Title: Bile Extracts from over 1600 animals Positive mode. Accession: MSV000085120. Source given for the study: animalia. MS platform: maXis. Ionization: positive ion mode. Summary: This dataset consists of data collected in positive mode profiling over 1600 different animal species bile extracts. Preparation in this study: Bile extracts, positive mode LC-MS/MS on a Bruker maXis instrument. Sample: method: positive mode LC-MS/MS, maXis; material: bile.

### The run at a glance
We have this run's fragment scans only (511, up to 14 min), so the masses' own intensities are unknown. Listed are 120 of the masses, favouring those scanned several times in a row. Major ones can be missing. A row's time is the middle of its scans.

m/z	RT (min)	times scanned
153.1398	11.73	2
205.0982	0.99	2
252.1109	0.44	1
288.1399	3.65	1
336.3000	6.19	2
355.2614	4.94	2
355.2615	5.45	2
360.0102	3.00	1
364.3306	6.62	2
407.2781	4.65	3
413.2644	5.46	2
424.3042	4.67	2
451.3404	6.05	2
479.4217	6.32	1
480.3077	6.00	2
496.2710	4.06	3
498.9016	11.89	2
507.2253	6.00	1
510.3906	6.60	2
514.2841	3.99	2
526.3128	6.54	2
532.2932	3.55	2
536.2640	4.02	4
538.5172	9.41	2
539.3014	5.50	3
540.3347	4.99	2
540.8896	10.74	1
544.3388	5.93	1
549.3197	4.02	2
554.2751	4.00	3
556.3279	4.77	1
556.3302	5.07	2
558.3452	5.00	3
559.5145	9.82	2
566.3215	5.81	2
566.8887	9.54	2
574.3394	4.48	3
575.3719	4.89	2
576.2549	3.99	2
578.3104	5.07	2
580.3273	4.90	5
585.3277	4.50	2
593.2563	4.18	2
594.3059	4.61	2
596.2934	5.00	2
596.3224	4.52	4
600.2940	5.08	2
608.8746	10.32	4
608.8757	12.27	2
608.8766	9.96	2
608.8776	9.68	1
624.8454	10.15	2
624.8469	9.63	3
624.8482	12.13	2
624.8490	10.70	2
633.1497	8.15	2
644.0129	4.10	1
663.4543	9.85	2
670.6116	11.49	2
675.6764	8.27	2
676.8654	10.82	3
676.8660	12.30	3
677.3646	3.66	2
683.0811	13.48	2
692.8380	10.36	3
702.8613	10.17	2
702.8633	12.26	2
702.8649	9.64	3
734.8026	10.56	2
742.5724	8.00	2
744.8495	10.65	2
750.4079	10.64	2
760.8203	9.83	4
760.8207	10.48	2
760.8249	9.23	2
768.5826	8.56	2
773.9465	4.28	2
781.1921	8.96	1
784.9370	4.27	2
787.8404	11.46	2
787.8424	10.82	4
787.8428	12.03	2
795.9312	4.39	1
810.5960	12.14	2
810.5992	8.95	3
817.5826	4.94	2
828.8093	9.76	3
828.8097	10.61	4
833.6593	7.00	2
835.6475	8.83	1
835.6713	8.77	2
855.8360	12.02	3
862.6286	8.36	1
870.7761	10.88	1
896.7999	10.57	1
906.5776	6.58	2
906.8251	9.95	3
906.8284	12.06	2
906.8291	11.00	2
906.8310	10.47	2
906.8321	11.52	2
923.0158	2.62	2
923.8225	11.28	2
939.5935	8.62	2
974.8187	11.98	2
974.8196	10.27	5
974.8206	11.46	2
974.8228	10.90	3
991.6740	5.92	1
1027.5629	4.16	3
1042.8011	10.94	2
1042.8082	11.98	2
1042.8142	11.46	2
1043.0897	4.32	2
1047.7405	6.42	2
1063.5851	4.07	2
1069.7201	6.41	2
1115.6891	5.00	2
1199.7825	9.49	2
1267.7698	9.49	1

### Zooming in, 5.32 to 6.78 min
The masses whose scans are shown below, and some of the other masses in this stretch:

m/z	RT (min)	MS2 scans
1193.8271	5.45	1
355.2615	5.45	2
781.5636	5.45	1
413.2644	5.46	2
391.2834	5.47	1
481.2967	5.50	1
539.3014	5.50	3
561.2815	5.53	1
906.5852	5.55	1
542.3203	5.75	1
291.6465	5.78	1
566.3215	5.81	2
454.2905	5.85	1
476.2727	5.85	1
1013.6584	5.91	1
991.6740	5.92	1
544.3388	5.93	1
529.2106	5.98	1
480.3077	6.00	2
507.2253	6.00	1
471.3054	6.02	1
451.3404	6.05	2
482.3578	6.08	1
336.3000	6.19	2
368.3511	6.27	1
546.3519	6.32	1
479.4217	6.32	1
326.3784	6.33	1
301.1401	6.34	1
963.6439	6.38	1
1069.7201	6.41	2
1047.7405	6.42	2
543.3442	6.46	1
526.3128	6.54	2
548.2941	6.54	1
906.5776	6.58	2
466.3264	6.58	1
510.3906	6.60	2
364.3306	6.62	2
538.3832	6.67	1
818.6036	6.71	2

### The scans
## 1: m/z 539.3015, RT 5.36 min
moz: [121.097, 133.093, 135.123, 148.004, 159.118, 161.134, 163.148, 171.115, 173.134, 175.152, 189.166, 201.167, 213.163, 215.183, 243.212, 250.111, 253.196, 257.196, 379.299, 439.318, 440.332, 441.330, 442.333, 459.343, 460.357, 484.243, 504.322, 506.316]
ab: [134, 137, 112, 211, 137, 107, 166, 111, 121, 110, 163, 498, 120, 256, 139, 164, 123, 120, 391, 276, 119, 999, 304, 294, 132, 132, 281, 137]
Best ion formula, uncertain: C29H47O7S+.

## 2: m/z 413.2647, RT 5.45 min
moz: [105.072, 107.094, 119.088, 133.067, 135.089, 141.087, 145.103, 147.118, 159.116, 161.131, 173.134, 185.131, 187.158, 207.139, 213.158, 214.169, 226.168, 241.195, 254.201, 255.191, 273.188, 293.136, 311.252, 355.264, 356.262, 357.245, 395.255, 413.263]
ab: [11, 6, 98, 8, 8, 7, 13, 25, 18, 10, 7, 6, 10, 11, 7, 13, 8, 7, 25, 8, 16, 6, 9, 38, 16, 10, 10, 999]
Precursor loses H2O to 395.255. By mass alone: 173.134 C13H17+, 147.118 C11H15+.

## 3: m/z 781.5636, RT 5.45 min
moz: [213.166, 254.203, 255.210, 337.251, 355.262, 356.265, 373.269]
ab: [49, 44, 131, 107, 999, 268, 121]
Ion formula C48H77O8+; adduct and structure open. Class: Steroids and steroid derivatives.
Annotated peaks: 355.262: C24H35O2+ | 337.251: C24H33O+ | 255.210: C19H27+ | 213.166: C16H21+

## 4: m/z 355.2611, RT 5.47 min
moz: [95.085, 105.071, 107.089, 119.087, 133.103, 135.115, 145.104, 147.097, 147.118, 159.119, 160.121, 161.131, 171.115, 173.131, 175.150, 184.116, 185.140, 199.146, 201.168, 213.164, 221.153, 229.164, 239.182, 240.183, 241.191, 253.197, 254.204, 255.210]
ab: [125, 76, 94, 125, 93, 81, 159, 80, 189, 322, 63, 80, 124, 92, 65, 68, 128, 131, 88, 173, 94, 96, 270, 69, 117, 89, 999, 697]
Ion formula C24H35O2+; adduct and structure open. Class: Steroids and steroid derivatives. Possibly formed in the source.
Annotated peaks: 255.210: C19H27+ | 253.197: C19H25+ | 239.182: C18H23+ | 221.153: C14H21O2+ | 213.164: C16H21+ | 175.150: C13H19+ | 147.118: C11H15+ | 133.103: C10H13+ | 119.087: C9H11+ | 105.071: C8H9+ | 95.085: C7H11+

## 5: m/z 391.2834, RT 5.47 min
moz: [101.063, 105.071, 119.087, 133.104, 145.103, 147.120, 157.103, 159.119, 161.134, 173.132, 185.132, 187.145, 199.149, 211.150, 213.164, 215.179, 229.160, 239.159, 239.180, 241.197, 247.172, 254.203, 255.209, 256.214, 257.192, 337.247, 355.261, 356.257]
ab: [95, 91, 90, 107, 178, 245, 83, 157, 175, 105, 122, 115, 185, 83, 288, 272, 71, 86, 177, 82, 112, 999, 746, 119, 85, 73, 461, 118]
Likely avicholic acid, CC(CCC(=O)O)C1C(O)CC2C3C(O)CC4CC(O)CCC4(C)C3CCC21C or a close isomer (C24H40O5, [M+H-H2O]+).
Annotated peaks: 257.192: C18H25O+ | 247.172: C16H23O2+ | 241.197: C18H25+ | 229.160: C16H21O+ | 215.179: C16H23+ | 213.164: C16H21+ | 211.150: C16H19+ | 199.149: C15H19+ | 185.132: C14H17+ | 173.132: C13H17+ | 161.134: C12H17+ | 157.103: C12H13+ | 145.103: C11H13+ | 119.087: C9H11+ | 105.071: C8H9+

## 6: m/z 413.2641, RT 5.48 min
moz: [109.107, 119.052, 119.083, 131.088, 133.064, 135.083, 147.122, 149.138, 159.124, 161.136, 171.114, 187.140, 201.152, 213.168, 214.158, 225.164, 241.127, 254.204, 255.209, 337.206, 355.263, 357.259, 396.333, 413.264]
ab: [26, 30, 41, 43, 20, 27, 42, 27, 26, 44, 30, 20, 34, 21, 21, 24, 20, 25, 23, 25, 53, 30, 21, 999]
C24H38NaO4+; most likely C24H38O4 as [M+Na]+. No structure assigned.

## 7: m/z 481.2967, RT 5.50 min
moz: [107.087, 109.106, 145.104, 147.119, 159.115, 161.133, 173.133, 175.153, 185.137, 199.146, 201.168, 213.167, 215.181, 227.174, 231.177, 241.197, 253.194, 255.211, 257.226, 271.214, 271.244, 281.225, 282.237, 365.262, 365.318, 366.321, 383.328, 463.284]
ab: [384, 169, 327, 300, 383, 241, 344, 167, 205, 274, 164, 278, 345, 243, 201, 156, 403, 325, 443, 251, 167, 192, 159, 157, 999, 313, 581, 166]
C27H45O5S+; most likely C27H48O7S as [M+H-2H2O]+. No structure assigned. Class: Steroids and steroid derivatives.
Annotated peaks: 281.225: C21H29+ | 271.244: C20H31+ | 257.226: C19H29+ | 255.211: C19H27+ | 253.194: C19H25+ | 241.197: C18H25+ | 215.181: C16H23+ | 213.167: C13H25S+ | 201.168: C12H25S+ | 185.137: C11H21S+ | 175.153: C10H23S+ | 173.133: C13H17+ | 161.133: C12H17+ | 147.119: C11H15+ | 107.087: C8H11+

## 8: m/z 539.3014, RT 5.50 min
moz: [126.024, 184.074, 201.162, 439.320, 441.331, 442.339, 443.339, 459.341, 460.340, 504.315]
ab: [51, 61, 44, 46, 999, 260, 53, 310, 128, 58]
Ion formula C27H48NaO7S+; adduct and structure open. A better scan would help confirm this.

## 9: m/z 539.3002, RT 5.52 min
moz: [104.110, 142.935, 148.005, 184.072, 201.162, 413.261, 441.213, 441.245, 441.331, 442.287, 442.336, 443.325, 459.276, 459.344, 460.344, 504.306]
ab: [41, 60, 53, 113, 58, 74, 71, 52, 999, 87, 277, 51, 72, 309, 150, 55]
C27H48NaO7S+; most likely C27H48O7S as [M+Na]+. No structure assigned.

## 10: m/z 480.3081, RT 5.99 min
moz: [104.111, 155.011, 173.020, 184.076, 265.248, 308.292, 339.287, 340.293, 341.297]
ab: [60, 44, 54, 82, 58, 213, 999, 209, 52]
Ion formula C23H47NO7P+; adduct and structure open. A better scan would help confirm this.

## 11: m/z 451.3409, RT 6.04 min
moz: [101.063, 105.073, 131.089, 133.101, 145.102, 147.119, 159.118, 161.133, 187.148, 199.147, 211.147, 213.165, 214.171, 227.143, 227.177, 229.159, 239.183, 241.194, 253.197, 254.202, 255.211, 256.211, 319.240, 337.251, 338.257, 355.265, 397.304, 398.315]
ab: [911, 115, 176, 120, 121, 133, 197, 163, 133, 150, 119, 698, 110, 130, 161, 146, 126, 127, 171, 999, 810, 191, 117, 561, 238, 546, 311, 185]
Best ion formula, uncertain: C27H47O5+.

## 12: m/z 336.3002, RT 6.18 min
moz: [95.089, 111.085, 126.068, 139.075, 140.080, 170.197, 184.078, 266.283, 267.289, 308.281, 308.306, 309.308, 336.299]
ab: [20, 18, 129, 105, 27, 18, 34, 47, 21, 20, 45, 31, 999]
Best ion formula, uncertain: C20H38N3O+. A better scan would help confirm this.

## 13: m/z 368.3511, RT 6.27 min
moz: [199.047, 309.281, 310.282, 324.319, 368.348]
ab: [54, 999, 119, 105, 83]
Ion formula C23H46NO2+; adduct and structure open.
Annotated peaks: 309.281: C20H37O2+

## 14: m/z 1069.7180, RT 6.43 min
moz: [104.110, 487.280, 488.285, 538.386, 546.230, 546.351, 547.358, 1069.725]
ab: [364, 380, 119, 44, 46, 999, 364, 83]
Ion formula C52H108N2NaO14P2+; adduct and structure open. Some main peaks are unassigned, so the spectrum may be mixed.

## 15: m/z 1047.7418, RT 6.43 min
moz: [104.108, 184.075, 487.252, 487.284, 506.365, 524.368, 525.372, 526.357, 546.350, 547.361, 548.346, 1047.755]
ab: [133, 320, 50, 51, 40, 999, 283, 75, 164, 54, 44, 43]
Ion formula C52H109N2O14P2+; adduct and structure open. Some main peaks are unassigned, so the spectrum may be mixed.

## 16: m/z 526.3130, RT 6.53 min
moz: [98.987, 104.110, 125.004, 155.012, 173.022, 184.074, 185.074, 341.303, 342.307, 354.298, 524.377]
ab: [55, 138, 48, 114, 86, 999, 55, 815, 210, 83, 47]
A weak lead: LPS 18:0, C24H48NO9P, [M+H]+.

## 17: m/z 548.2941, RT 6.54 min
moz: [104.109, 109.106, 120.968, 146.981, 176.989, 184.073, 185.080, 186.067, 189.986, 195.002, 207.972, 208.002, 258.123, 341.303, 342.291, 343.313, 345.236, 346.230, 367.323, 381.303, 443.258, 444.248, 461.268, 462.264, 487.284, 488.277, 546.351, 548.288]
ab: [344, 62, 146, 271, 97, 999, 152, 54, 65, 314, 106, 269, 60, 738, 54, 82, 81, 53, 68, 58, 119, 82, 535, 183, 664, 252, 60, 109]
Elutes with scan 16, and the two masses fit one molecule, C24H48NO9P, as [M+H]+ there and [M+Na]+ here. So this ion is probably C24H48NNaO9P+.
Annotated peaks: 488.277: C22H44NNaO7P+ | 487.284: C23H45NaO7P+ | 444.248: C20H40NNaO6P+ | 381.303: C23H41O4+ | 258.123: C10H22NNaO3P+ | 120.968: C2H2O4P+ | 104.109: C5H14NO+

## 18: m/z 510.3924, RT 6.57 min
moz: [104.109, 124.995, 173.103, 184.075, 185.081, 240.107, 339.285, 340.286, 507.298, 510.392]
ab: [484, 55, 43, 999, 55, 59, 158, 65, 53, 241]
A weak lead: LPC O-18:0, C26H56NO6P, [M+H]+. A better scan would help confirm this.

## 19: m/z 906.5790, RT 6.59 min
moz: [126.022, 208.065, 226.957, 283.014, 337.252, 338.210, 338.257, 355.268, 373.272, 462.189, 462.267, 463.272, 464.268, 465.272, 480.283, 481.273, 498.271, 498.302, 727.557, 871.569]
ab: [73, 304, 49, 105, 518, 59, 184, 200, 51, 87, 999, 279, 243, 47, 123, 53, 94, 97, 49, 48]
[M+H]+ of C50H83NO11S; best candidate, uncertain: CC(CCC(=O)OC1CCC2(C)C(C1)CC(O)C1C2CC(O)C2(C)C(C(C)CCC(=O)NCCS(=O)(=O)O)CCC12)C1CCC2C3C(O)CC4CC(O)CCC4(C)C3CC(O)C12C.
Annotated peaks: 355.268: C21H39O2S+ | 337.252: C24H33O+ | 283.014: C8H11O9S+ | 208.065: C7H14NO4S+ | 126.022: C2H8NO3S+
Chance of each structure for C50H83NO11S [M+H]+: 0.65 CC(CCC(=O)OC1CCC2(C)C(C1)CC(O)C1C2CC(O)C2(C)C(C(C)CCC(=O)NCCS(=O)(=O)O)CCC12)C1CCC2C3C(O)CC4CC(O)CCC4(C)C3CC(O)C12C | 0.12 CC(CCC(=O)NCCS(=O)(=O)OC1CCC2(C)C(C1)CC(O)C1C2CC(O)C2(C)C(C(C)CCC(=O)O)CCC12)C1CCC2C3C(O)CC4CC(O)CCC4(C)C3CC(O)C12C | 0.23 something else

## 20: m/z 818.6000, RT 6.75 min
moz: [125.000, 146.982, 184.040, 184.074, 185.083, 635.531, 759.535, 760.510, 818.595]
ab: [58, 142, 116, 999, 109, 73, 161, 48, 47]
C48H85NO7P+; most likely C48H84NO7P as [M+H]+. No structure assigned. Class: Glycerophospholipids.
Annotated peaks: 759.535: C45H76O7P+ | 185.083: C9H13O4+ | 184.074: C5H15NO4P+ | 184.040: C11H6NO2+ | 125.000: C2H6O4P+

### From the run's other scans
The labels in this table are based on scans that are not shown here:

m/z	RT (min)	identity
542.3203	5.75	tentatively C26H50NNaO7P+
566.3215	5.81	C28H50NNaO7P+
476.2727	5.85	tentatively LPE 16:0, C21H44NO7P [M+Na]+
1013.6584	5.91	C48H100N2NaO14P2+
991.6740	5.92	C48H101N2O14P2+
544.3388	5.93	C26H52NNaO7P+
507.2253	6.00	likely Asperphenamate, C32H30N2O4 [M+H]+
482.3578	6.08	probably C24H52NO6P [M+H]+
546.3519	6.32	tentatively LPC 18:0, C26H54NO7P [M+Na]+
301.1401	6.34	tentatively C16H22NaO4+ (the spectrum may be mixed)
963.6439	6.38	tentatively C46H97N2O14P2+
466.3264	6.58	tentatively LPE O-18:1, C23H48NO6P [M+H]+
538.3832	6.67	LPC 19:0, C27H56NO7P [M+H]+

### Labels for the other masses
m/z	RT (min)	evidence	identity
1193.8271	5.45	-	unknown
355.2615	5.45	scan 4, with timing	probably [M+H-2H2O]+ of the molecule that gives 413.2644 (C24H38O4)
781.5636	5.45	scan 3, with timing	probably [2M+H]+ of the molecule that gives 413.2644 (C24H38O4)
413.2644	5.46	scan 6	probably C24H38O4 [M+Na]+
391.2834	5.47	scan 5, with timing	likely avicholic acid or an isomer, C24H40O5 [M+H-H2O]+, though it may just be [M+H]+ of the molecule that gives 413.2644 (C24H38O4)
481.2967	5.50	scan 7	probably C27H48O7S [M+H-2H2O]+
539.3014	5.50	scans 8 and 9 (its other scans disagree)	probably C27H48O7S [M+Na]+
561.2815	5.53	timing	probably [M+2Na-H]+ of the molecule that gives 539.3014 (C27H48O7S)
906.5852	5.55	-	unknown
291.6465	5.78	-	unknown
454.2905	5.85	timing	probably [M+H]+ of the molecule that gives 476.2727 (tentatively LPE 16:0)
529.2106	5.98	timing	probably [M+Na]+ of the molecule that gives 507.2253 (likely Asperphenamate)
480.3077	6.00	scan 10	probably C23H47NO7P+
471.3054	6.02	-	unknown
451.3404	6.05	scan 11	tentatively C27H47O5+
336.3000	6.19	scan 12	tentatively C20H38N3O+
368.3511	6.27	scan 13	C23H46NO2+
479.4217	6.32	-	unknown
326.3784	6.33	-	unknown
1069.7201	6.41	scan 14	probably C52H108N2NaO14P2+ (the spectrum may be mixed)
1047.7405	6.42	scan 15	probably C52H109N2O14P2+ (the spectrum may be mixed)
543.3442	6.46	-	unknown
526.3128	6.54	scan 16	tentatively LPS 18:0, C24H48NO9P [M+H]+
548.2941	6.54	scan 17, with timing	probably [M+Na]+ of the molecule that gives 526.3128 (tentatively LPS 18:0)
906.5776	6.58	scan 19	tentatively CC(CCC(=O)OC1CCC2(C)C(C1)CC(O)C1C2CC(O)C2(C)C(C(C)CCC(=O)NCCS(=O)(=O)O)CCC12)C1CCC2C3C(O)CC4CC(O)CCC4(C)C3CC(O)C12C, C50H83NO11S [M+H]+
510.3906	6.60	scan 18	tentatively LPC O-18:0, C26H56NO6P [M+H]+
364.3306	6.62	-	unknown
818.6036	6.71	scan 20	probably C48H84NO7P [M+H]+

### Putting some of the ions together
- At 5.46 min, 3 masses probably come from one molecule, C24H38O4: 413.2644 [M+Na]+, 355.2615 [M+H-2H2O]+ and 781.5636 [2M+H]+.
- At 5.50 min, 2 masses probably come from one molecule, C27H48O7S: 539.3014 [M+Na]+ and 561.2815 [M+2Na-H]+.
- At 5.85 min, 2 masses probably come from one molecule, tentatively LPE 16:0 (C21H44NO7P): 476.2727 [M+Na]+ and 454.2905 [M+H]+.
- At 6.00 min, 2 masses probably come from one molecule, likely Asperphenamate (C32H30N2O4): 507.2253 [M+H]+ and 529.2106 [M+Na]+.
- At 6.54 min, 2 masses probably come from one molecule, tentatively LPS 18:0 (C24H48NO9P): 526.3128 [M+H]+ and 548.2941 [M+Na]+.